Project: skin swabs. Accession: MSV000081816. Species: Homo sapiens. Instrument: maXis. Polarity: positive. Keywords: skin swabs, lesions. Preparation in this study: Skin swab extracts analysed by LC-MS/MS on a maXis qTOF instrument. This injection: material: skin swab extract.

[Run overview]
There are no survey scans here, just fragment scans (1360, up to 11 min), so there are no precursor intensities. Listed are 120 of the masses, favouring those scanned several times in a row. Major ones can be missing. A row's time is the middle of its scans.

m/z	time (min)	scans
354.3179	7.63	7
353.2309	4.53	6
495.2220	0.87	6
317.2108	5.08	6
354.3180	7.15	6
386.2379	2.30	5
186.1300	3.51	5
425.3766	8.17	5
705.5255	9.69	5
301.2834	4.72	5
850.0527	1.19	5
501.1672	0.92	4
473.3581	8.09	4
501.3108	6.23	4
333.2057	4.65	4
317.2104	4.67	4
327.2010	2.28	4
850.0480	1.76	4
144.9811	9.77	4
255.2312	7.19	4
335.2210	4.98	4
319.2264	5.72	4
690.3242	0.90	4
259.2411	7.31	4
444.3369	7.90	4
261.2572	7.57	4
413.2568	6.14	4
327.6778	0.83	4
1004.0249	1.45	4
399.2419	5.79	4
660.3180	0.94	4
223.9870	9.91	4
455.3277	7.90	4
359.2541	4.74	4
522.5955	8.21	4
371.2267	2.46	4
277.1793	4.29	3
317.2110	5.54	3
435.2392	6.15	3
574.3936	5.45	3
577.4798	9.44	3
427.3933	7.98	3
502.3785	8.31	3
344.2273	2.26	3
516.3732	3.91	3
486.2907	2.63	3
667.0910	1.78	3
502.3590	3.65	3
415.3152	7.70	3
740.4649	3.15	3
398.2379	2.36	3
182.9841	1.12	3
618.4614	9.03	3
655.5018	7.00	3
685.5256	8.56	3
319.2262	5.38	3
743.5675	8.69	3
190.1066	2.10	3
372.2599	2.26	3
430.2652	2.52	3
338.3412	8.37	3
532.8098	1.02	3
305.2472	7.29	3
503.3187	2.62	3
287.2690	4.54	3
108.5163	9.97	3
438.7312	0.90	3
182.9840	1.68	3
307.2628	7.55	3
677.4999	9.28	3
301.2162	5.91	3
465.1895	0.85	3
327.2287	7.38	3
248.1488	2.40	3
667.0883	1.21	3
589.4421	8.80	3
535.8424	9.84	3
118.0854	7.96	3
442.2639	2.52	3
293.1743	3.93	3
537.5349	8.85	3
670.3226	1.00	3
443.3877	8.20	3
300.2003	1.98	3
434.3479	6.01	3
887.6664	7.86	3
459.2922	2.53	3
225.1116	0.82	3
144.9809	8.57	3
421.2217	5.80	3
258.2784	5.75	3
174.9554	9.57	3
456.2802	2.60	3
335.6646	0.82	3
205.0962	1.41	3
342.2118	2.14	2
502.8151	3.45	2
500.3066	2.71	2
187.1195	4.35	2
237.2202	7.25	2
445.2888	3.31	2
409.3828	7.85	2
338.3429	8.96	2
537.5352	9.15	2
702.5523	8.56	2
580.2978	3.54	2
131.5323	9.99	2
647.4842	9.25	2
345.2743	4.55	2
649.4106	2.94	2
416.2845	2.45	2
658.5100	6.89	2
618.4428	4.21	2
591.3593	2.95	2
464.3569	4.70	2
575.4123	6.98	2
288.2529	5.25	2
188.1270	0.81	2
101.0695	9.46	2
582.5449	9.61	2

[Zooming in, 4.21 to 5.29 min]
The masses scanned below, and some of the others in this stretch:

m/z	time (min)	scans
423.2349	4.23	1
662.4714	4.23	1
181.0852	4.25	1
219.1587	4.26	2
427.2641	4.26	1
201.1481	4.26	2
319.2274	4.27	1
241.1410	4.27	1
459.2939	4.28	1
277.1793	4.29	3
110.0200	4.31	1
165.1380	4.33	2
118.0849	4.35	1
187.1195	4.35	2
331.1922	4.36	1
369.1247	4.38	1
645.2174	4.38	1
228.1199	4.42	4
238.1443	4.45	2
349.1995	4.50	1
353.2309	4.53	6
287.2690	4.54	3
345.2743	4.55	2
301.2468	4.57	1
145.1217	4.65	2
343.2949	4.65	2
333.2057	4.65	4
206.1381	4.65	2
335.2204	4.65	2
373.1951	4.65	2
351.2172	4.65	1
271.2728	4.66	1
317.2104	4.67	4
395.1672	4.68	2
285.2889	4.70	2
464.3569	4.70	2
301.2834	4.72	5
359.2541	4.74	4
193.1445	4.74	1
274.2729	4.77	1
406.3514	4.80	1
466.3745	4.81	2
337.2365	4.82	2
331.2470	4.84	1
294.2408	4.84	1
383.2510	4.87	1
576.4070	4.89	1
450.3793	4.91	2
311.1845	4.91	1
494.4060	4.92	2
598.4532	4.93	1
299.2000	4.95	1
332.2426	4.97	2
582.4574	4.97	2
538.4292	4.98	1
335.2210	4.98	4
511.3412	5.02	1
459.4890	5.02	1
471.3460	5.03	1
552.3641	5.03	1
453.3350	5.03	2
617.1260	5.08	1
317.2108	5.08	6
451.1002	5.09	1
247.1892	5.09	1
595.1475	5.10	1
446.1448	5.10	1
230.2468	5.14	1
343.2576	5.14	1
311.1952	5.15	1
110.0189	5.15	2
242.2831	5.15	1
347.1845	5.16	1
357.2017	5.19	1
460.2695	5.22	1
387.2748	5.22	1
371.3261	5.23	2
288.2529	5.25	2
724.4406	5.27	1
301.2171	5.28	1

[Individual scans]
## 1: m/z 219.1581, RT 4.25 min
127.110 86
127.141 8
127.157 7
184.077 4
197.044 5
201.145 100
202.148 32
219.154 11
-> Ion formula probably C11H23O4+. This scan alone may not settle the call.

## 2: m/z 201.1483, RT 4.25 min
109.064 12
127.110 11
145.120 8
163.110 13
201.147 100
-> Ion formula probably C11H21O3+.

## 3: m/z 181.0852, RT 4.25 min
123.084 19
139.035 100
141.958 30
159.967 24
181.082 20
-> Ion C10H13O3+, likely [M+H]+ of C10H12O3; structure open. Some main peaks are unassigned, so the spectrum may be mixed.

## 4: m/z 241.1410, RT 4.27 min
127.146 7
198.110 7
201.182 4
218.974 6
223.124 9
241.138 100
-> The ion is C11H22NaO4+. Another ion of the same compound would help confirm this.

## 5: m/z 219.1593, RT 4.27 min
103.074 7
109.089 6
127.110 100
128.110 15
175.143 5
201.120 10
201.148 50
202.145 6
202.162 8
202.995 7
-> Ion C11H23O4+, likely [M+H]+ of C11H22O4; structure open. This scan alone may not settle the call. (p = 0.79).
Fragment ions:
- 201.148 C11H21O3+ loss of H2O
- 127.110 C8H15O+ loss of C3H8O3
- 103.074 C5H11O2+ loss of C6H12O2

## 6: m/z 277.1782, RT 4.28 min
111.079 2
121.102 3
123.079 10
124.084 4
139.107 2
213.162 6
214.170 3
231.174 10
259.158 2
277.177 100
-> The ion is C17H25O3+. This scan alone may not settle the call. (p = 0.93).
Fragment ions:
- 277.177 C17H25O3+ precursor
- 231.174 C16H23O+ loss of CH2O2
- 213.162 C16H21+ loss of CH2O2 + H2O
- 123.079 C8H11O+ loss of C9H14O2
- 121.102 C9H13+ loss of C8H12O3
- 111.079 C7H11O+ loss of C10H14O2

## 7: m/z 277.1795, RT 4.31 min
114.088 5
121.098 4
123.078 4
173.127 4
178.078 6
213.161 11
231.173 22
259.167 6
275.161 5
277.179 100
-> The ion is C17H25O3+.

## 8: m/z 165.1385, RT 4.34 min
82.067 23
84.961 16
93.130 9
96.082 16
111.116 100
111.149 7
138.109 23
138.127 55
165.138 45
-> Ion C10H17N2+, likely [M+H]+ of C10H16N2; structure open. (p = 0.93).
Fragment ions:
- 165.138 C10H17N2+ precursor
- 138.127 C9H16N+ loss of HCN
- 111.116 C8H15+ loss of C2H2N2
- 96.082 C6H10N+ loss of C4H7N

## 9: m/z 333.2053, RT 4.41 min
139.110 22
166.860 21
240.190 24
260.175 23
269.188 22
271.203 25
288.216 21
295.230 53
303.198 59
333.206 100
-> Ion formula probably C20H29O4+.

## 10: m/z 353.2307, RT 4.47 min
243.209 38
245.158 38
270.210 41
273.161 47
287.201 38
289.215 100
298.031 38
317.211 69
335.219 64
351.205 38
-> Ion C20H33O5+, likely [M+H]+ of C20H32O5; structure open. Some main peaks are unassigned, so the spectrum may be mixed.

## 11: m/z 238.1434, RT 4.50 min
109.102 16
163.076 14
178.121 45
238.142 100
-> Ion formula probably C13H20NO3+. (p = 0.74).
Fragment ions:
- 238.142 C13H20NO3+ precursor
- 178.121 C11H16NO+ loss of C2H4O2
- 163.076 C10H11O2+ loss of C3H9NO
- 109.102 C8H13+ loss of C5H7NO3

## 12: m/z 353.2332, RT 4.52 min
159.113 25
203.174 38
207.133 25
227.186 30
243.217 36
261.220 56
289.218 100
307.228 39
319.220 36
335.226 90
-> Ion C20H33O5+, likely [M+H]+ of C20H32O5; structure open.

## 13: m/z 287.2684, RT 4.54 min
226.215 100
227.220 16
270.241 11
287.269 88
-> Ion C16H35N2O2+, likely [M+H]+ of C16H34N2O2; structure open. (p = 0.99).
Fragment ions:
- 287.269 C16H35N2O2+ precursor
- 270.241 C16H32NO2+ loss of NH3
- 226.215 C14H28NO+ loss of C2H7NO
Possible structures for C16H34N2O2 [M+H]+ (probability):
- N-[2-(2-hydroxyethylamino)ethyl]dodecanamide, CCCCCCCCCCCC(=O)NCCNCCO, p=0.47
- N-(2-aminoethyl)-N-(2-hydroxyethyl)dodecanamide, CCCCCCCCCCCC(=O)N(CCN)CCO, p=0.05
- other, p=0.48

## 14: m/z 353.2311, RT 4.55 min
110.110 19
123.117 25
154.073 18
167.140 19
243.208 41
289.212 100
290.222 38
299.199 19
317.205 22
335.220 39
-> Ion C20H33O5+, likely [M+H]+ of C20H32O5; structure open. (p = 0.72).
Fragment ions:
- 335.220 C20H31O4+ loss of H2O
- 299.199 C20H27O2+ loss of 3 H2O
- 289.212 C19H29O2+ loss of CH2O2 + H2O
- 243.208 C18H27+ loss of C2H6O5
- 123.117 C9H15+

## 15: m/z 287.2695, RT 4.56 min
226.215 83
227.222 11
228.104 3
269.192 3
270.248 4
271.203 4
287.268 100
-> Ion C16H35N2O2+, likely [M+H]+ of C16H34N2O2; structure open. (p = 0.99).
Fragment ions:
- 287.268 C16H35N2O2+ precursor
- 226.215 C14H28NO+ loss of C2H7NO
Possible structures for C16H34N2O2 [M+H]+ (probability):
- N-[2-(2-hydroxyethylamino)ethyl]dodecanamide, CCCCCCCCCCCC(=O)NCCNCCO, p=0.47
- N-(2-aminoethyl)-N-(2-hydroxyethyl)dodecanamide, CCCCCCCCCCCC(=O)N(CCN)CCO, p=0.05
- other, p=0.48

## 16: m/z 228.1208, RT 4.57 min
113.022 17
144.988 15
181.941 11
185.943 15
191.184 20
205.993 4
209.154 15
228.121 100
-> The ion is C9H19NNaO4+. Another ion of the same compound would help confirm this.

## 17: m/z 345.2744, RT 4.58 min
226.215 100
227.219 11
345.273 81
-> Tentatively CCCCCCCCCCCC(=O)NCCN(CCO)CC(=O)O or a related isomer (C18H36N2O4, [M+H]+). (p = 0.50).
Fragment ions:
- 345.273 C18H37N2O4+ precursor
- 226.215 C14H28NO+ loss of C4H9NO3

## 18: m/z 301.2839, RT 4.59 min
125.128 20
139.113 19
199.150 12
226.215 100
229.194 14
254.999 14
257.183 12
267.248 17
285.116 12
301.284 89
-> Ion formula probably C17H37N2O2+. This scan alone may not settle the call.

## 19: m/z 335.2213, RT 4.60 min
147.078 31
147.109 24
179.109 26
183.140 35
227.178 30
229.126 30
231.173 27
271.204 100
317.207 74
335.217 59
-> Precursor loses CH2O2 + H2O to 271.204.

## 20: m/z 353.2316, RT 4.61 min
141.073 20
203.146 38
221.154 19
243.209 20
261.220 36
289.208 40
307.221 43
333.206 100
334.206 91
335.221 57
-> The ion is C20H33O5+. Some main peaks are unassigned, so the spectrum may be mixed.

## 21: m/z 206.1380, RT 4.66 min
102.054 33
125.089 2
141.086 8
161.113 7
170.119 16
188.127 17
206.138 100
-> Tentatively Dexpanthenol, CC(C)(CO)C(O)C(=O)NCCCO or a related isomer (C9H19NO4, [M+H]+). (p = 0.60).
Fragment ions:
- 206.138 C9H20NO4+ precursor
- 188.127 C9H18NO3+ loss of H2O
- 170.119 C9H16NO2+ loss of 2 H2O
- 102.054 C4H8NO2+ loss of C5H12O2
Possible structures for C9H19NO4 [M+H]+ (probability):
- Dexpanthenol, CC(C)(CO)C(O)C(=O)NCCCO, p=0.22
- other, p=0.78

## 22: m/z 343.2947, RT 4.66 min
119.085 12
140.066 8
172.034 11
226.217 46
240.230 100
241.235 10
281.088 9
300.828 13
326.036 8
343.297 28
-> The ion is C19H39N2O3+. (p = 0.98). Likely class: Carboxylic acids and derivatives. This scan alone may not settle the call.
Fragment ions:
- 343.297 C19H39N2O3+ precursor
- 240.230 C15H30NO+ loss of C4H9NO2
- 226.217 C14H28NO+ loss of C5H11NO2
- 119.085 C9H11+

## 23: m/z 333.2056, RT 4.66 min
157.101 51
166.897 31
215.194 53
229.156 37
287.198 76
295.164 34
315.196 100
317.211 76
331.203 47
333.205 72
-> Ion C20H29O4+, likely [M+H]+ of C20H28O4; structure open.

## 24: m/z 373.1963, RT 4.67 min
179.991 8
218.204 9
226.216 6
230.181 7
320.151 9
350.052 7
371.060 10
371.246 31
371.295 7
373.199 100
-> Ion formula probably C20H30NaO5+. Another ion of the same compound would help confirm this.

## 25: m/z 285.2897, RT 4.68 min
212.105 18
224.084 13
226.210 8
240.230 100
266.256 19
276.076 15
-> Precursor loses C2H7N to 240.230. Formula candidates: C17H37N2O+ 0.13.

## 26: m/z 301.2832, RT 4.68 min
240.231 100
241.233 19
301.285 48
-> Tentatively lauramidopropyl dimethylamine oxide, CCCCCCCCCCCC(=O)NCCC[N+](C)(C)[O-] or a related isomer (C17H36N2O2, [M+H]+). (p = 0.61). Likely class: Fatty Acyls.
Fragment ions:
- 301.285 C17H37N2O2+ precursor
- 240.231 C15H30NO+ loss of C2H7NO

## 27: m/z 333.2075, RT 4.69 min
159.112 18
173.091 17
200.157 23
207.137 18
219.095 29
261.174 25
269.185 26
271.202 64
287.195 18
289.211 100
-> Ion formula probably C20H29O4+. This scan alone may not settle the call. Some main peaks are unassigned, so the spectrum may be mixed.

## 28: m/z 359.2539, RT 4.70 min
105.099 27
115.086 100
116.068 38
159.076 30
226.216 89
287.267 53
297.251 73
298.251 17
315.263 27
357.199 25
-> Ion C18H35N2O5+, likely [M+H]+ of C18H34N2O5; structure open. (p = 0.86). Likely class: Carboxylic acids and derivatives.
Fragment ions:
- 315.263 C17H35N2O3+ loss of CO2
- 297.251 C17H33N2O2+ loss of CH2O3
- 287.267 C16H35N2O2+ loss of C2O3
- 226.216 C14H28NO+ loss of C4H7NO4
- 159.076 C6H11N2O3+
- 115.086 C5H11N2O+

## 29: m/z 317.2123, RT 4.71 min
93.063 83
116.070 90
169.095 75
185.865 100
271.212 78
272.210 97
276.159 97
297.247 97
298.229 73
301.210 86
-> Ion formula probably C20H29O3+. This scan alone may not settle the call. Some main peaks are unassigned, so the spectrum may be mixed.

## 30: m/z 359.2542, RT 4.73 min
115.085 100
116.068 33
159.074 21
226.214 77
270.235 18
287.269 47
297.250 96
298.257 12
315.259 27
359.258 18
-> Ion C18H35N2O5+, likely [M+H]+ of C18H34N2O5; structure open. (p = 0.87). Likely class: Carboxylic acids and derivatives.
Fragment ions:
- 297.250 C17H33N2O2+ loss of CH2O3
- 287.269 C16H35N2O2+ loss of C2O3
- 226.214 C14H28NO+ loss of C4H7NO4
- 115.085 C5H11N2O+

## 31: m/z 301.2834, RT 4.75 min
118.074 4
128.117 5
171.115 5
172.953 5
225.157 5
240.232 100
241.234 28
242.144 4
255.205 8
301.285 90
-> Likely lauramidopropyl dimethylamine oxide, CCCCCCCCCCCC(=O)NCCC[N+](C)(C)[O-] or a close isomer (C17H36N2O2, [M+H]+). (p = 0.71). Likely class: Fatty Acyls. This scan alone may not settle the call.
Fragment ions:
- 301.285 C17H37N2O2+ precursor
- 240.232 C15H30NO+ loss of C2H7NO

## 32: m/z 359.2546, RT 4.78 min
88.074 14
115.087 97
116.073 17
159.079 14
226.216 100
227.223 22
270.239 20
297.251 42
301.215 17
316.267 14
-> Ion C18H35N2O5+, likely [M+H]+ of C18H34N2O5; structure open. (p = 0.83). Likely class: Carboxylic acids and derivatives.
Fragment ions:
- 301.215 C15H29N2O4+ loss of C3H6O
- 297.251 C17H33N2O2+ loss of CH2O3
- 226.216 C14H28NO+ loss of C4H7NO4
- 159.079 C11H11O+
- 115.087 C5H11N2O+
- 88.074 C4H10NO+

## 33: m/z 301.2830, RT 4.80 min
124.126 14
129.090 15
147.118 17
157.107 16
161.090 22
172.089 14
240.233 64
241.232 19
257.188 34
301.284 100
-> The ion is C17H37N2O2+. This scan alone may not settle the call.

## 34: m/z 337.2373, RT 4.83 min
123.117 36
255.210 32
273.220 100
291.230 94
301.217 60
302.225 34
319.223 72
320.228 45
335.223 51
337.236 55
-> The ion is C20H33O4+. (p = 1.00).
Fragment ions:
- 337.236 C20H33O4+ precursor
- 319.223 C20H31O3+ loss of H2O
- 301.217 C20H29O2+ loss of 2 H2O
- 291.230 C19H31O2+ loss of CH2O2
- 273.220 C19H29O+ loss of CH2O2 + H2O
- 255.210 C19H27+
- 123.117 C9H15+

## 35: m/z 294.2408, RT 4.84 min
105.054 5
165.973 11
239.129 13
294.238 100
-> The ion is C16H33NNaO2+. Another ion of the same compound would help confirm this.

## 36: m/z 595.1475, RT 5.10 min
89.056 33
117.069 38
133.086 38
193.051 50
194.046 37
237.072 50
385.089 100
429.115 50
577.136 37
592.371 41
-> Ion formula probably C30H27O13+. This scan alone may not settle the call.

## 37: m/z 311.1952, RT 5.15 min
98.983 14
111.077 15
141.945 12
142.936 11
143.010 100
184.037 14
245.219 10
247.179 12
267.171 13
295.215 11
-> Precursor loses CH2O2 + H2O to 247.179.

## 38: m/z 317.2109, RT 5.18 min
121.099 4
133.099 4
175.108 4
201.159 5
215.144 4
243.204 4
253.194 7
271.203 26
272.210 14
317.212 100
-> The ion is C20H29O3+. (p = 0.99).
Fragment ions:
- 317.212 C20H29O3+ precursor
- 271.203 C19H27O+ loss of CH2O2
- 253.194 C19H25+ loss of CH2O2 + H2O
- 215.144 C15H19O+ loss of C5H10O2

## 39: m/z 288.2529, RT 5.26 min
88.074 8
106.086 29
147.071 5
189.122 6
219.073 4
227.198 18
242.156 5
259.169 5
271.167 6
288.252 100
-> [M+H]+ of C16H33NO3: Lauryl diethanolamide, CCCCCCCCCCCC(=O)N(CCO)CCO, or an isomer much like it. (p = 0.95). Likely class: Fatty Acyls.
Fragment ions:
- 288.252 C16H34NO3+ precursor
- 227.198 C14H27O2+ loss of C2H7NO
- 106.086 C4H12NO2+ loss of C12H22O
- 88.074 C4H10NO+
Possible structures for C16H33NO3 [M+H]+ (probability):
- Lauryl diethanolamide, CCCCCCCCCCCC(=O)N(CCO)CCO, p=0.44
- other, p=0.56

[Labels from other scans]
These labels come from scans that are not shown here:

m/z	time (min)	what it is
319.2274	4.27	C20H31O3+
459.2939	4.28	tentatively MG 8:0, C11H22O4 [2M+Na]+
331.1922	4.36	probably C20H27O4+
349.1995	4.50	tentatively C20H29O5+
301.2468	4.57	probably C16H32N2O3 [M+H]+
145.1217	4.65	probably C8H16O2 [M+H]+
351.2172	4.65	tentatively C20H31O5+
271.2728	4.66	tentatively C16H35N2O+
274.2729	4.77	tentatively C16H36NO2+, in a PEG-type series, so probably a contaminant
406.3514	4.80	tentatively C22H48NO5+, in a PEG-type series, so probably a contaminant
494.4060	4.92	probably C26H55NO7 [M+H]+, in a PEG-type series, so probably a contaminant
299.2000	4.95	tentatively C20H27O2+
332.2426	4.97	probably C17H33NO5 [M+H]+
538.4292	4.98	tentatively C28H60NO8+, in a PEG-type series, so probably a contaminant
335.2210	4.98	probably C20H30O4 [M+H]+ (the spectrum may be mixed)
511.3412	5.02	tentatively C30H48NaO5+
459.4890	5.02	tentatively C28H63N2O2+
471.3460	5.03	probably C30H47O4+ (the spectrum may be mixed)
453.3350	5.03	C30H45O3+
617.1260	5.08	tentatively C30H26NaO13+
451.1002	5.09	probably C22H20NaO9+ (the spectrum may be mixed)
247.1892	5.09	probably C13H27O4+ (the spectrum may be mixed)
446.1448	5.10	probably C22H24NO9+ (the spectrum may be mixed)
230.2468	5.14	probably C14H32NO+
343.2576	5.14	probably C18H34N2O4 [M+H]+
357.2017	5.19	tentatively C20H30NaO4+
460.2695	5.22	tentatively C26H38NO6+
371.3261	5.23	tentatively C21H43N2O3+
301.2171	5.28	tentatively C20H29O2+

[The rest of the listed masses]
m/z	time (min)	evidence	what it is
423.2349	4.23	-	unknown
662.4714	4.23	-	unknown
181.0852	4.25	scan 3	probably C10H12O3 [M+H]+ (the spectrum may be mixed)
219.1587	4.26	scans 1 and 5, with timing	probably [M+H]+ of the molecule that gives 459.2939 (tentatively MG 8:0)
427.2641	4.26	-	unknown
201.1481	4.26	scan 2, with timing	probably [M+H-H2O]+ of the molecule that gives 459.2939 (tentatively MG 8:0)
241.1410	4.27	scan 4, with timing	probably [M+Na]+ of the molecule that gives 459.2939 (tentatively MG 8:0)
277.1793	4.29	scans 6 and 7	probably C17H25O3+
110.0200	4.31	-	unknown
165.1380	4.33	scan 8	probably C10H16N2 [M+H]+
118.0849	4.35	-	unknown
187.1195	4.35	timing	probably [M+Na]+ of the molecule that gives 165.1380 (C10H16N2)
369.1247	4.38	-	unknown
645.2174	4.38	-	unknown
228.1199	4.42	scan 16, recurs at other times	probably C9H19NNaO4+ (perhaps background, or a peak's tail)
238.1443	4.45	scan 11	tentatively C13H20NO3+
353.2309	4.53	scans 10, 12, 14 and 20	probably C20H32O5 [M+H]+ (the spectrum may be mixed)
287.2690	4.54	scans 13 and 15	probably C16H34N2O2 [M+H]+
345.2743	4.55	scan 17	tentatively CCCCCCCCCCCC(=O)NCCN(CCO)CC(=O)O or an isomer, C18H36N2O4 [M+H]+, usually a lab contaminant
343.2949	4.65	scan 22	probably C19H39N2O3+
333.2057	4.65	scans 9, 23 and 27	probably C20H28O4 [M+H]+
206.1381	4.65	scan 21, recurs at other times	tentatively Dexpanthenol or an isomer, C9H19NO4 [M+H]+ (perhaps background, or a peak's tail)
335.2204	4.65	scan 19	unknown
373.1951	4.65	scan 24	tentatively C20H30NaO5+
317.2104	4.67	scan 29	tentatively C20H29O3+ (the spectrum may be mixed)
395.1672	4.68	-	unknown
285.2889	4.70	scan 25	unknown
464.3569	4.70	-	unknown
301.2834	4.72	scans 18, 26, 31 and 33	likely lauramidopropyl dimethylamine oxide or an isomer, C17H36N2O2 [M+H]+, usually a lab contaminant
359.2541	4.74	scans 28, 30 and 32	probably C18H34N2O5 [M+H]+
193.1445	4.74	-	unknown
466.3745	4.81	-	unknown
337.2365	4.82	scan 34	C20H33O4+
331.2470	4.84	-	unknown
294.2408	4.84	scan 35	probably C16H33NNaO2+
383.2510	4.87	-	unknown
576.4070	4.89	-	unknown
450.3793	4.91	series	likely an ethoxylated polymer, one of a series with steps of C2H4O
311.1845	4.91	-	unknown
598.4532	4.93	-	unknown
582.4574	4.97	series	likely an ethoxylated polymer, one of a series with steps of C2H4O
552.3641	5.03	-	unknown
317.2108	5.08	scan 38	C20H29O3+
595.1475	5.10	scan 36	tentatively C30H27O13+
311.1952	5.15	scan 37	unknown
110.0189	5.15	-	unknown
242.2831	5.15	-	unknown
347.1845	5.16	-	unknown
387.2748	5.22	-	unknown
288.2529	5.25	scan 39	Lauryl diethanolamide or an isomer, C16H33NO3 [M+H]+, usually a lab contaminant
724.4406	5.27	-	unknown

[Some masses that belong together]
- At 4.28 min, 4 masses probably come from one molecule, tentatively MG 8:0 (C11H22O4): 459.2939 [2M+Na]+, 219.1587 [M+H]+, 241.1410 [M+Na]+ and 201.1481 [M+H-H2O]+.
- At 4.33 min, 2 masses probably come from one molecule, C10H16N2: 165.1380 [M+H]+ and 187.1195 [M+Na]+.